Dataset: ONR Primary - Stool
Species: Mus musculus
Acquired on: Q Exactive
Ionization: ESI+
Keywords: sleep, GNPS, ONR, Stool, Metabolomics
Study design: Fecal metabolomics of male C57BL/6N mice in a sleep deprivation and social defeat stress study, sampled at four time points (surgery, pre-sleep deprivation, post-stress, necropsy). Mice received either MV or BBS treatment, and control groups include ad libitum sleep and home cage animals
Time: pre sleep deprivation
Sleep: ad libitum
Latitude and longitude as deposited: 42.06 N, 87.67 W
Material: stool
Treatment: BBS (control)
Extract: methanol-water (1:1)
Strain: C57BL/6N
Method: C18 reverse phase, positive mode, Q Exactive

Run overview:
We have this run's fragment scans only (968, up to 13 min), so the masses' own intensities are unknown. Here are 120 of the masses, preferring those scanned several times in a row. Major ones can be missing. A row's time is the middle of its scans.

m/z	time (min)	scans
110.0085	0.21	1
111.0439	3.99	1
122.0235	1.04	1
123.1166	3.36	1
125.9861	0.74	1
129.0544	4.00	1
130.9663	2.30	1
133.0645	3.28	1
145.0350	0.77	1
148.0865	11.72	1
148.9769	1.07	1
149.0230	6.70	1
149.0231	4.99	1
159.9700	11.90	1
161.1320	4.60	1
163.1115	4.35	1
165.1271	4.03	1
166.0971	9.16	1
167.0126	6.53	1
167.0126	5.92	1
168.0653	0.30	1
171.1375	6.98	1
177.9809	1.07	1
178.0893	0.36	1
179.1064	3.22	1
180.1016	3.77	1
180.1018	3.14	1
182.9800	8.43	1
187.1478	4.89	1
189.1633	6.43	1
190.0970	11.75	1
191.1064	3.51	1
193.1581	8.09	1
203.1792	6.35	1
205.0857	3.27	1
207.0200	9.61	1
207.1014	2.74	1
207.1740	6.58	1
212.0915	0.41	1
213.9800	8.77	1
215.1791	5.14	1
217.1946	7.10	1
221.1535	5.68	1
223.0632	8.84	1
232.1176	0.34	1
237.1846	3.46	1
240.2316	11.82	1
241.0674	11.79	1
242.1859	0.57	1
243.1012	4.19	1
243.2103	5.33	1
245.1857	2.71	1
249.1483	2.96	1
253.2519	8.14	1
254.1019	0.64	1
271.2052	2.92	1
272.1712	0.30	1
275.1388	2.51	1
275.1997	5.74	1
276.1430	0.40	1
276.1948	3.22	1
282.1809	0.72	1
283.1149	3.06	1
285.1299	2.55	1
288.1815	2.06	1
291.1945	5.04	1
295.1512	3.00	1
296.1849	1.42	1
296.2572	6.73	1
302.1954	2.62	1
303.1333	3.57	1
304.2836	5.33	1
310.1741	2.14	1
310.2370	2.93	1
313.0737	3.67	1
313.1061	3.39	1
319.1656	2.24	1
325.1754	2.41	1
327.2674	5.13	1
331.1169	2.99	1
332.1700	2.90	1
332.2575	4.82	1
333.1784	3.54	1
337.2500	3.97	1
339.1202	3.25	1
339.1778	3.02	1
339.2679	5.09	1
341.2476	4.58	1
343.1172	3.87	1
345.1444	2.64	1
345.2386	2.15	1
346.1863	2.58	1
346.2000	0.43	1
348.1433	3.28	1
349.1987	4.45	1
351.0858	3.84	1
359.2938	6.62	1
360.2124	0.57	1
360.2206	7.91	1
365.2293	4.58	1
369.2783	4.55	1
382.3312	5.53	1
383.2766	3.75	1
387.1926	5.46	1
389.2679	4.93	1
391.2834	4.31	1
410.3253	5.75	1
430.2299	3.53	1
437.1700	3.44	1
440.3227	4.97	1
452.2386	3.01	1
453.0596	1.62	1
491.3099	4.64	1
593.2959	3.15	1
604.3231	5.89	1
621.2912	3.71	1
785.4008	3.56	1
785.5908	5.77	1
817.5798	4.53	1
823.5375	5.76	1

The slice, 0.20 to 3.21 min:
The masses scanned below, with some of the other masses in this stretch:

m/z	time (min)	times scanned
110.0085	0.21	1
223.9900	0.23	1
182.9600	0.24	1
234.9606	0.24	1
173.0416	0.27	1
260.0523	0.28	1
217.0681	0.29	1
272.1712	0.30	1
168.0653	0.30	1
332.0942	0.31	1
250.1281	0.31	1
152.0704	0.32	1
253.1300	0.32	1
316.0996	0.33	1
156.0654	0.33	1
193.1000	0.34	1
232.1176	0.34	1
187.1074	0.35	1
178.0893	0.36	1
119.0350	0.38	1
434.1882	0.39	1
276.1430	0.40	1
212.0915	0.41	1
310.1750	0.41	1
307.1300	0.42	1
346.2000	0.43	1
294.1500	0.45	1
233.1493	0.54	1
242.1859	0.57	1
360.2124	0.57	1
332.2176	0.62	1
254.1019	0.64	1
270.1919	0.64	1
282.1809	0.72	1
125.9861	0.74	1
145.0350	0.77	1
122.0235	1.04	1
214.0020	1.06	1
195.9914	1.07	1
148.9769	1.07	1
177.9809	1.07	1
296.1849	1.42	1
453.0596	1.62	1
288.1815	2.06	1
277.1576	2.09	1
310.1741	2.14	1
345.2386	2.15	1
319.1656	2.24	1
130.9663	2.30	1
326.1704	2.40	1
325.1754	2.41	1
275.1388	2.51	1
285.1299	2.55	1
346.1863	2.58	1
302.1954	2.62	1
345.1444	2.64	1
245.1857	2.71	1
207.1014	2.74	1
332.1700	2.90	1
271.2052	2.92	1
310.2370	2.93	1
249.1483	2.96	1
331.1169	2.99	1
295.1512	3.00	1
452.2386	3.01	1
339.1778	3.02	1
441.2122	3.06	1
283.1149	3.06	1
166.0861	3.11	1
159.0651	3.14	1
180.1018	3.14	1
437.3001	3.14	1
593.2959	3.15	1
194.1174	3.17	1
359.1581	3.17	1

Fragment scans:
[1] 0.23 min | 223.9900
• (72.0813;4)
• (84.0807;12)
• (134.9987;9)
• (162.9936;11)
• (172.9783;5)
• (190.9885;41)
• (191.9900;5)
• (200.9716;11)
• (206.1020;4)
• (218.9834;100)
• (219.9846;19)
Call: Reads as metal adduct ion.

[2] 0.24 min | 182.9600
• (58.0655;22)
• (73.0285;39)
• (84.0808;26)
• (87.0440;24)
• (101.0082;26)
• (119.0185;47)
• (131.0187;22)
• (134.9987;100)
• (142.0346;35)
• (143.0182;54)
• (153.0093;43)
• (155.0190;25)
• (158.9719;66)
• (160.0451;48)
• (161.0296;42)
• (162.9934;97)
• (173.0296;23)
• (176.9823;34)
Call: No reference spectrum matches. No formula scored well.

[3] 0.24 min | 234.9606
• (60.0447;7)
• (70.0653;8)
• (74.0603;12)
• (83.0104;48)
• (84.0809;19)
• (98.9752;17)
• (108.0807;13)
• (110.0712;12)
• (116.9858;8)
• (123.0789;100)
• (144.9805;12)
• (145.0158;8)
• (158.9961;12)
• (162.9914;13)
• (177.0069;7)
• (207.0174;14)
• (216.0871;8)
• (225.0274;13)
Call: Reads as inorganic or metal-containing ion. This scan alone may not settle the call.

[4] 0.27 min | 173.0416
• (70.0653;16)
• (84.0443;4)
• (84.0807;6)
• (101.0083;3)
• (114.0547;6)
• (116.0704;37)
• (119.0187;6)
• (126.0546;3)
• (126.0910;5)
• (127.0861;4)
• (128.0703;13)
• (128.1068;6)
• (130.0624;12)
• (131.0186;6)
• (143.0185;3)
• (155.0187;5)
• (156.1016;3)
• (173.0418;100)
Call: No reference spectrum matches. No formula scored well.

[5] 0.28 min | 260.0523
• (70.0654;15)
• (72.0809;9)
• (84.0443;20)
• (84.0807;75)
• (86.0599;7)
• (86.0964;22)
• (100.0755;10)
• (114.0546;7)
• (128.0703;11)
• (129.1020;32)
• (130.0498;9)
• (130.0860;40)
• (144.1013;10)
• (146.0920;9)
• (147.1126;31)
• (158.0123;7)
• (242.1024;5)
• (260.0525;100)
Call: Tentative composition C6H15NO8P+. The call may need more than this one scan.
Fragment ions: m/z 70.0654 C4H8N+; m/z 72.0809 C4H10N+; m/z 84.0443 C4H6NO+; m/z 84.0807 C5H10N+; m/z 86.0599 C4H8NO+; m/z 86.0964 C5H12N+; m/z 100.0755 C5H10NO+; m/z 114.0546 C5H8NO2+; m/z 128.0703 C6H10NO2+; m/z 130.0498 C5H8NO3+; m/z 130.0860 C6H12NO2+; m/z 260.0525 C6H15NO8P+ precursor
Structure candidates for C6H14NO8P [M+H]+, most likely first: glycero-3-phosphoserine, NC(COP(=O)(O)OCC(O)CO)C(=O)O: 0.52; NC(COP(=O)(O)OC(CO)CO)C(=O)O: 0.03; other: 0.45

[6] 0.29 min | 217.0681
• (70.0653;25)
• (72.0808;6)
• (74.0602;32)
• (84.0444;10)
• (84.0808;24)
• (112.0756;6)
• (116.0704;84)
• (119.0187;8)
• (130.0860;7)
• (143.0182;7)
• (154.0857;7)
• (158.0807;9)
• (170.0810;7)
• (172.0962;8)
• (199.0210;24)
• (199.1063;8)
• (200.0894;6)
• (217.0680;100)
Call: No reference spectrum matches. No formula scored well. By mass alone: 112.0756 C6H10NO+, 84.0444 C4H6NO+, 74.0602 C3H8NO+, 70.0653 C4H8N+. Often a marker: 70.0653 (proline immonium); isomers are possible.

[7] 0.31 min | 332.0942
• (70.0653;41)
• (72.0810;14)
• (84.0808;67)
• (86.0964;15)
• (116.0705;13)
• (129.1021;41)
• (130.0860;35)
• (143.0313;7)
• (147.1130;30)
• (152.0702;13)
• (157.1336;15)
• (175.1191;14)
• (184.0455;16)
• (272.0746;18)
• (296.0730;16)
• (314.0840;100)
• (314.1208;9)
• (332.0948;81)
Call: Likely formula C11H19NO9 ([M+Na]+, ion C11H19NNaO9+).
Fragment ions: m/z 70.0653 C4H8N+; m/z 72.0810 C4H10N+; m/z 84.0808 C5H10N+; m/z 86.0964 C5H12N+; m/z 116.0705 C5H10NO2+; m/z 130.0860 C6H12NO2+; m/z 143.0313 C4H8NaO4+; m/z 152.0702 C8H10NO2+; m/z 184.0455 C4H10NO7+; m/z 272.0746 C9H15NNaO7+ (loss of C2H4O2); m/z 314.0840 C11H17NNaO8+ (loss of H2O); m/z 332.0948 C11H19NNaO9+ precursor
Structure candidates for C11H19NO9 [M+Na]+, most likely first: N-acetylneuraminate, CC(=O)NC1C(O)CC(O)(C(=O)O)OC1C(O)C(O)CO: 0.28; CC(=O)NC(O)(CC(=O)C(=O)O)CC(O)C(O)C(O)CO: 0.08; CC(=O)N(O)C1C(O)CC(O)(C(=O)O)OC1CC(O)CO: 0.07; CC(=O)NC1CC(O)(C(=O)O)OC(C(O)C(O)CO)C1O: 0.07; other: 0.50

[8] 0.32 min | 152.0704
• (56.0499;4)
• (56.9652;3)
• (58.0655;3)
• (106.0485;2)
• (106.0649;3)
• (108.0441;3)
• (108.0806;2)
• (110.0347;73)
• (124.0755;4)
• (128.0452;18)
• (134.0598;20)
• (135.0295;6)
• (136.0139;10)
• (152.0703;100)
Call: Tentative composition C8H10NO2+.

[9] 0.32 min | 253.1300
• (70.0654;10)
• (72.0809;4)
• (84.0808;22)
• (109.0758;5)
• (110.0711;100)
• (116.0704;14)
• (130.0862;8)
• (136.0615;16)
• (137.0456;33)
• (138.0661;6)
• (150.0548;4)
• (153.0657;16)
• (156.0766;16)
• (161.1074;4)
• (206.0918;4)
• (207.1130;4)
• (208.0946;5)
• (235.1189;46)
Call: [M+H]+ of C11H16N4O3; a weak lead is Histidylproline, NC(Cc1c[nH]cn1)C(=O)N1CCCC1C(=O)O or something close to it. Likely class: Carboxylic acids and derivatives.
Fragment ions: m/z 70.0654 C4H8N+; m/z 72.0809 C4H10N+; m/z 84.0808 C5H10N+; m/z 109.0758 C6H9N2+; m/z 110.0711 C5H8N3+; m/z 116.0704 C5H10NO2+; m/z 130.0862 C6H12NO2+; m/z 137.0456 C5H5N4O+; m/z 138.0661 C6H8N3O+; m/z 150.0548 C8H8NO2+; m/z 153.0657 C7H9N2O2+; m/z 156.0766 C6H10N3O2+ (loss of C5H7NO); m/z 235.1189 C11H15N4O2+ (loss of H2O)

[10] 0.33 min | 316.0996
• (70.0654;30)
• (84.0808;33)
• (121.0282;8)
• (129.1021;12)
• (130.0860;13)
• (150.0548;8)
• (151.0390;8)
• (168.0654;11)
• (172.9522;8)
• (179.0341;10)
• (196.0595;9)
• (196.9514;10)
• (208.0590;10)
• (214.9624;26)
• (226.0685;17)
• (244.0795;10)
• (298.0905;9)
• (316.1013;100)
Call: Tentatively N-Acetylmuramic Acid, CC(=O)NC1C(O)OC(CO)C(O)C1OC(C)C(=O)O (C11H19NO8, [M+Na]+). Likely class: Organooxygen compounds. This scan alone may not settle the call.
Fragment ions: m/z 70.0654 C4H8N+; m/z 84.0808 C5H10N+; m/z 121.0282 C7H5O2+; m/z 130.0860 C6H12NO2+; m/z 150.0548 C8H8NO2+; m/z 151.0390 C8H7O3+; m/z 168.0654 C8H10NO3+; m/z 179.0341 C9H7O4+; m/z 196.0595 C9H10NO4+; m/z 226.0685 C8H13NNaO5+ (loss of C3H6O3); m/z 244.0795 C8H15NNaO6+ (loss of C3H4O2); m/z 298.0905 C11H17NNaO7+ (loss of H2O); m/z 316.1013 C11H19NNaO8+ precursor
Structure candidates for C11H19NO8 [M+Na]+, most likely first: N-Acetylmuramic Acid, CC(=O)NC1C(O)OC(CO)C(O)C1OC(C)C(=O)O: 0.71; other: 0.29

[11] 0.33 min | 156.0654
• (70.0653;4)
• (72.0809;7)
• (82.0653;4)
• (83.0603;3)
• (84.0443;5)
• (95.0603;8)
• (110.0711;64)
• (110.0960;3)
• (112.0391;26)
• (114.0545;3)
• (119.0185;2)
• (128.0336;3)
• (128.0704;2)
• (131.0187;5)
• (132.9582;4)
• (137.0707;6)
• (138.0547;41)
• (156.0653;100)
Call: Ion formula C7H10NO3+; adduct and structure open. This scan alone may not settle the call.
Fragment ions: m/z 70.0653 C4H8N+ (loss of C3H2O3); m/z 72.0809 C4H10N+ (loss of C3O3); m/z 82.0653 C5H8N+ (loss of C2H2O3); m/z 84.0443 C4H6NO+ (loss of C3H4O2); m/z 112.0391 C5H6NO2+ (loss of C2H4O); m/z 114.0545 C5H8NO2+ (loss of C2H2O); m/z 128.0336 C5H6NO3+ (loss of C2H4); m/z 138.0547 C7H8NO2+ (loss of H2O); m/z 156.0653 C7H10NO3+ precursor

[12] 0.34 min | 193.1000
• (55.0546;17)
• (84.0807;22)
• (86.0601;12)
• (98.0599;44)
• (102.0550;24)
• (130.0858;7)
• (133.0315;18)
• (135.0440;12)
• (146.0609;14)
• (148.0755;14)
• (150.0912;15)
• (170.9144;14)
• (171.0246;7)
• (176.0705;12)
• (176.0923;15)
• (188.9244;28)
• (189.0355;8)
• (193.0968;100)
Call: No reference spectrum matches. No formula scored well. By mass alone: 130.0858 C6H12NO2+, 102.0550 C4H8NO2+, 86.0601 C4H8NO+, 84.0807 C5H10N+, 55.0546 C4H7+. Often a marker: 84.0807 (lysine or pipecolate immonium); isomers are possible.

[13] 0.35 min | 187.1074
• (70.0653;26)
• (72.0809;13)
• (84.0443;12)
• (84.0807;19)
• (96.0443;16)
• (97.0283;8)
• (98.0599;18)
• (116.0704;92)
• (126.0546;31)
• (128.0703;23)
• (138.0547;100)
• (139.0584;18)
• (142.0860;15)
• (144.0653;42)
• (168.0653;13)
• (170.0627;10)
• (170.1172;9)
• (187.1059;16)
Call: Likely formula C8H14N2O3 ([M+H]+, ion C8H15N2O3+).
Fragment ions: m/z 70.0653 C4H8N+; m/z 72.0809 C4H10N+; m/z 84.0443 C4H6NO+; m/z 84.0807 C5H10N+; m/z 96.0443 C5H6NO+ (loss of C3H9NO2); m/z 97.0283 C5H5O2+ (loss of C3H10N2O); m/z 98.0599 C5H8NO+ (loss of C3H7NO2); m/z 116.0704 C5H10NO2+ (loss of C3H5NO); m/z 126.0546 C6H8NO2+ (loss of C2H7NO); m/z 128.0703 C6H10NO2+ (loss of C2H5NO); m/z 138.0547 C7H8NO2+; m/z 142.0860 C7H12NO2+ (loss of CH3NO); m/z 144.0653 C6H10NO3+ (loss of C2H5N); m/z 187.1059 C8H15N2O3+ precursor
Structure candidates for C8H14N2O3 [M+H]+, most likely first: Alanyl-proline, CC(N)C(=O)N1CCCC1C(=O)O: 0.34; other: 0.66

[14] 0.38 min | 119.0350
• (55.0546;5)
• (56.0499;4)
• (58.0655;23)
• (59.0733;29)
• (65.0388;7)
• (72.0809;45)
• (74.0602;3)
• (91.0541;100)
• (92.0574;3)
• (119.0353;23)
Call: Ion formula C5H3N4+; adduct and structure open. This ion alone may not settle the call.

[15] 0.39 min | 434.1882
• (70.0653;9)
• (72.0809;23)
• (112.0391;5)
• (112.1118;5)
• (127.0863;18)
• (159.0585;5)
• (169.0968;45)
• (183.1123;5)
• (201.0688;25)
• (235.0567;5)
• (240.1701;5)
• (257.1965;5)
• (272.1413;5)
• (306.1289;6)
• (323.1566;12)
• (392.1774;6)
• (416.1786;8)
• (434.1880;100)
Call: Likely formula C17H31N5O4S2 ([M+H]+, ion C17H32N5O4S2+). Likely class: Carboxylic acids and derivatives.
Fragment ions: m/z 70.0653 C4H8N+; m/z 72.0809 C4H10N+; m/z 112.0391 C5H6NO2+; m/z 112.1118 C7H14N+; m/z 127.0863 C6H11N2O+; m/z 159.0585 C6H11N2OS+; m/z 169.0968 C8H13N2O2+; m/z 183.1123 C9H15N2O2+; m/z 240.1701 C12H22N3O2+; m/z 257.1965 C12H25N4O2+; m/z 272.1413 C12H22N3O2S+; m/z 306.1289 C12H24N3O2S2+; m/z 323.1566 C12H27N4O2S2+; m/z 392.1774 C15H30N5O3S2+ (loss of C2H2O); m/z 416.1786 C17H30N5O3S2+ (loss of H2O); m/z 434.1880 C17H32N5O4S2+ precursor

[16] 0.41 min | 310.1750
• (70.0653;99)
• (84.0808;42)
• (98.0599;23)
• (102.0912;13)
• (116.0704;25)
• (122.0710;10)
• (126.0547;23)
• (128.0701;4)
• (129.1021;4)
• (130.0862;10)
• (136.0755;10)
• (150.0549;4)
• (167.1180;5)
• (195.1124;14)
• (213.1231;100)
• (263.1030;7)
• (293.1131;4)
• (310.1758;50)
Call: [M+H]+ of C15H23N3O4; probably Pro-Pro-Pro, O=C(O)C1CCCN1C(=O)C1CCCN1C(=O)C1CCCN1 or a near isomer. Likely class: Polypeptides.
Fragment ions: m/z 70.0653 C4H8N+; m/z 84.0808 C5H10N+; m/z 98.0599 C5H8NO+; m/z 102.0912 C5H12NO+; m/z 116.0704 C5H10NO2+; m/z 122.0710 C6H8N3+; m/z 126.0547 C6H8NO2+; m/z 130.0862 C6H12NO2+; m/z 136.0755 C8H10NO+; m/z 150.0549 C8H8NO2+; m/z 167.1180 C9H15N2O+; m/z 195.1124 C10H15N2O2+; m/z 213.1231 C10H17N2O3+ (loss of C5H7NO); m/z 310.1758 C15H24N3O4+ precursor

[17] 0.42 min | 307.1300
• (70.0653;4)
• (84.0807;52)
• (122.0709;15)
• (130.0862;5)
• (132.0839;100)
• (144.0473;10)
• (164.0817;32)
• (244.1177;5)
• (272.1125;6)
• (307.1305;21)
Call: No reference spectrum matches. No formula scored well. By mass alone: 122.0709 C6H8N3+, 84.0807 C5H10N+. Often a marker: 84.0807 (lysine or pipecolate immonium); isomers are possible.

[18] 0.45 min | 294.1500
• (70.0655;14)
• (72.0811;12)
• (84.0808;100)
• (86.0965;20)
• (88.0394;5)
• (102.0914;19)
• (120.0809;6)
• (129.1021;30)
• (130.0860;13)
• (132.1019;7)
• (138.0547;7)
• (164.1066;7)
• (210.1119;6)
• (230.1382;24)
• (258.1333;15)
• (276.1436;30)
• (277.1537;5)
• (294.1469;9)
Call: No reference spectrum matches. No formula scored well. By mass alone: 164.1066 C10H14NO+, 138.0547 C7H8NO2+, 132.1019 C6H14NO2+, 130.0860 C6H12NO2+, 129.1021 C6H13N2O+, 120.0809 C8H10N+, 102.0914 C5H12NO+, 88.0394 C3H6NO2+, 86.0965 C5H12N+, 84.0808 C5H10N+, 72.0811 C4H10N+, 70.0655 C4H8N+. Often a marker: 86.0965 (leucine or isoleucine immonium), 84.0808 (lysine or pipecolate immonium); isomers are possible.

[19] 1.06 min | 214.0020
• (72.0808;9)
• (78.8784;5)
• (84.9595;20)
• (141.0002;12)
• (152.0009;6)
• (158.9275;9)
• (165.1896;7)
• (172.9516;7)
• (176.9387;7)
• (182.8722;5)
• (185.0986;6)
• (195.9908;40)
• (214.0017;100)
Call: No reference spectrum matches. No formula scored well. Mass differences fit H2O to 195.9908, C5H7NO3 to 84.9595.

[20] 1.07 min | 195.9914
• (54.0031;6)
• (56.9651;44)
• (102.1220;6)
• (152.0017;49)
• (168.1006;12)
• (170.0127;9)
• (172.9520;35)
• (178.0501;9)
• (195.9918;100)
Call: Reads as calcium adduct ion (CaC3H9N2O3Cl+).

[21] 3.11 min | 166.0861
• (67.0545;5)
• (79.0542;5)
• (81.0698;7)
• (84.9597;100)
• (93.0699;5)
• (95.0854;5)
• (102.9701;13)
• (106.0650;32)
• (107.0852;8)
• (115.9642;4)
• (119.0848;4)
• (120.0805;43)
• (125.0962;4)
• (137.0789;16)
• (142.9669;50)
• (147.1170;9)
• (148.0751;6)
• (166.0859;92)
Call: Likely formula C9H11NO2 ([M+H]+, ion C9H12NO2+).

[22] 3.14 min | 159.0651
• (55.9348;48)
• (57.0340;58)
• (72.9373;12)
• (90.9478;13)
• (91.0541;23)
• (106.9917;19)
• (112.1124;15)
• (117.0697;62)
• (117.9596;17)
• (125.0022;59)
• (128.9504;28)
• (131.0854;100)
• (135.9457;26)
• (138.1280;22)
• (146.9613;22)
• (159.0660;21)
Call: Tentative composition C7H11O4+. This scan alone may not settle the call.

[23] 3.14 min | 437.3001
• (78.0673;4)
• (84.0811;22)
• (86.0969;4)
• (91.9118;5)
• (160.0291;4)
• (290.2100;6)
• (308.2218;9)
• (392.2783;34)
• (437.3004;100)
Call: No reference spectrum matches. Tentative formulas, best first: C24H41N2O5+, score 0.84. If right, neutral C24H40N2O5, [M+H]+. Under C24H41N2O5+: fragments: 392.2783 C23H38NO4+, 308.2218 C18H30NO3+, 290.2100 C18H28NO2+, 86.0969 C5H12N+, 84.0811 C5H10N+. Mass differences fit CH3NO to 392.2783.

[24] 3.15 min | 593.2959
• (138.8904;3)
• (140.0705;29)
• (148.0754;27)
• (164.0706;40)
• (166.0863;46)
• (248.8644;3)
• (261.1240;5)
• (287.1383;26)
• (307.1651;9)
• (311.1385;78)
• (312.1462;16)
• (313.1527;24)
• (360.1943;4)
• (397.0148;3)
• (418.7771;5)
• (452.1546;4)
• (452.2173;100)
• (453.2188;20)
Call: Likely formula C32H40N4O7 ([M+H]+, ion C32H41N4O7+). Likely class: Tetrapyrroles and derivatives.
Fragment ions: m/z 140.0705 C7H10NO2+; m/z 148.0754 C9H10NO+; m/z 164.0706 C9H10NO2+; m/z 166.0863 C9H12NO2+; m/z 261.1240 C14H17N2O3+; m/z 287.1383 C16H19N2O3+; m/z 307.1651 C16H23N2O4+; m/z 311.1385 C18H19N2O3+; m/z 312.1462 C18H20N2O3+•; m/z 313.1527 C15H23NO6+•; m/z 452.2173 C25H30N3O5+

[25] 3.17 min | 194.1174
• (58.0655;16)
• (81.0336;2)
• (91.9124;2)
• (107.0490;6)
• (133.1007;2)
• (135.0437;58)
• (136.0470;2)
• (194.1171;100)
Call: [M]+ of C11H16NO2; a weak lead is (4-carboxyphenyl)methyl-trimethylazanium, C[N+](C)(C)Cc1ccc(C(=O)O)cc1 or something close to it.
Fragment ions: m/z 58.0655 C3H8N+; m/z 107.0490 C7H7O+ (loss of C4H9NO); m/z 135.0437 C8H7O2+ (loss of C3H9N); m/z 194.1171 C11H16NO2+ precursor
Structure candidates for C11H16NO2 [M]+, most likely first: (4-carboxyphenyl)methyl-trimethylazanium, C[N+](C)(C)Cc1ccc(C(=O)O)cc1: 0.49; (3-carboxyphenyl)methyl-trimethylazanium, C[N+](C)(C)Cc1cccc(C(=O)O)c1: 0.06; other: 0.45

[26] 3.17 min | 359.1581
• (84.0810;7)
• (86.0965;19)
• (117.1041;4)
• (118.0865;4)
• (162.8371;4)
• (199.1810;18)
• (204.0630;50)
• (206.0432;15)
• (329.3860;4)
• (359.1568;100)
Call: Tentative composition C17H24N2NaO5+. This scan alone may not settle the call.
Fragment ions: m/z 84.0810 C5H10N+; m/z 86.0965 C5H12N+; m/z 118.0865 C5H12NO2+; m/z 204.0630 C9H11NNaO3+; m/z 359.1568 C17H24N2NaO5+ precursor

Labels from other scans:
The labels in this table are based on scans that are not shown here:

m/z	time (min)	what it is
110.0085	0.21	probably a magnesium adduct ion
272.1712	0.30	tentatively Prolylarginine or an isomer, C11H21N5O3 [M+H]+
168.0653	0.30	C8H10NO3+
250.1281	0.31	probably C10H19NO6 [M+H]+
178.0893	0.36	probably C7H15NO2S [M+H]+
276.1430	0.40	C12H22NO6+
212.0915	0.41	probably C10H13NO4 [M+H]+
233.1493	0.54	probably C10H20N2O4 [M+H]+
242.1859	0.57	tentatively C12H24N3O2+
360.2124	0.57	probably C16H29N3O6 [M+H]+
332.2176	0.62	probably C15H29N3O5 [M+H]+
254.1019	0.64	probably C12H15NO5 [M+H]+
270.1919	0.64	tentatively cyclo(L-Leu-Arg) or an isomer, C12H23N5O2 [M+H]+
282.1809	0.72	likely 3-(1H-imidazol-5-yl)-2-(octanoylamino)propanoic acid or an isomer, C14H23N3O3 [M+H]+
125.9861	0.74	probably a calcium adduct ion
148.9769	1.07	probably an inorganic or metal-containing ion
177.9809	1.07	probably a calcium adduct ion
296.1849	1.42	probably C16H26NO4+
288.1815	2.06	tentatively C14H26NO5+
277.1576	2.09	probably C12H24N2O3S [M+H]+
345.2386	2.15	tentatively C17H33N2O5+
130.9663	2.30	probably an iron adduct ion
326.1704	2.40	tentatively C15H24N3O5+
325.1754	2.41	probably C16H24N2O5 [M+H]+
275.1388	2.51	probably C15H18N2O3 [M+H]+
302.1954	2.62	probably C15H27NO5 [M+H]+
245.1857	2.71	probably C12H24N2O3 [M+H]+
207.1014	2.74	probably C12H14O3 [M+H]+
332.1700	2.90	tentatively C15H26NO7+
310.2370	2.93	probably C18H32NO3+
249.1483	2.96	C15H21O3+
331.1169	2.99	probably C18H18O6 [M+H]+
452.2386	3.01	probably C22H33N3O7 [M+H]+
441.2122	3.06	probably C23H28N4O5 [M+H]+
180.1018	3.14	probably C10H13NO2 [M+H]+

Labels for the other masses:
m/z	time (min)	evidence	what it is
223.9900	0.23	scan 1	probably a metal adduct ion
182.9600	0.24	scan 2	unknown
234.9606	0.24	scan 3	probably an inorganic or metal-containing ion
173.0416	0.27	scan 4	unknown
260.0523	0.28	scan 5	tentatively C6H15NO8P+
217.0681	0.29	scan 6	unknown
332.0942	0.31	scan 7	probably C11H19NO9 [M+Na]+
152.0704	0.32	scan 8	tentatively C8H10NO2+
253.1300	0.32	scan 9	tentatively Histidylproline or an isomer, C11H16N4O3 [M+H]+
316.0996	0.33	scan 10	tentatively N-Acetylmuramic Acid, C11H19NO8 [M+Na]+
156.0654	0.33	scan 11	probably C7H10NO3+
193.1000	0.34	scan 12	unknown
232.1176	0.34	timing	probably [M+H-H2O]+ of the molecule that gives 250.1281 (C10H19NO6)
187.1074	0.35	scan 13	probably C8H14N2O3 [M+H]+
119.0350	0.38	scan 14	probably C5H3N4+
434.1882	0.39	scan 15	probably C17H31N5O4S2 [M+H]+
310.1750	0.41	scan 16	likely Pro-Pro-Pro or an isomer, C15H23N3O4 [M+H]+
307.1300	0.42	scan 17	unknown
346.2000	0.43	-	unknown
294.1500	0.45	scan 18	unknown
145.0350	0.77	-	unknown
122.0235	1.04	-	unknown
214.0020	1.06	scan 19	unknown
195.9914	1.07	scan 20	probably a calcium adduct ion
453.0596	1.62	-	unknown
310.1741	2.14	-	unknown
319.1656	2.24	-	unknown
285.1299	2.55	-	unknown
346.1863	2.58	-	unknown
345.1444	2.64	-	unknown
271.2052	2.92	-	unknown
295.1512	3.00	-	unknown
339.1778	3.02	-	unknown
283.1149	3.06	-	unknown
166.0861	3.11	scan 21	probably C9H11NO2 [M+H]+
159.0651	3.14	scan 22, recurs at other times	tentatively C7H11O4+ (perhaps background, or a peak's tail)
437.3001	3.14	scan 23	unknown
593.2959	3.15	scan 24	probably C32H40N4O7 [M+H]+
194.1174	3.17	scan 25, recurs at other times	tentatively (4-carboxyphenyl)methyl-trimethylazanium or an isomer, C11H16NO2 [M]+, usually a lab contaminant (perhaps background, or a peak's tail)
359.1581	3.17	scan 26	tentatively C17H24N2NaO5+

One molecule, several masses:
- At 0.31 min, 2 masses probably come from one molecule, C10H19NO6: 250.1281 [M+H]+ and 232.1176 [M+H-H2O]+.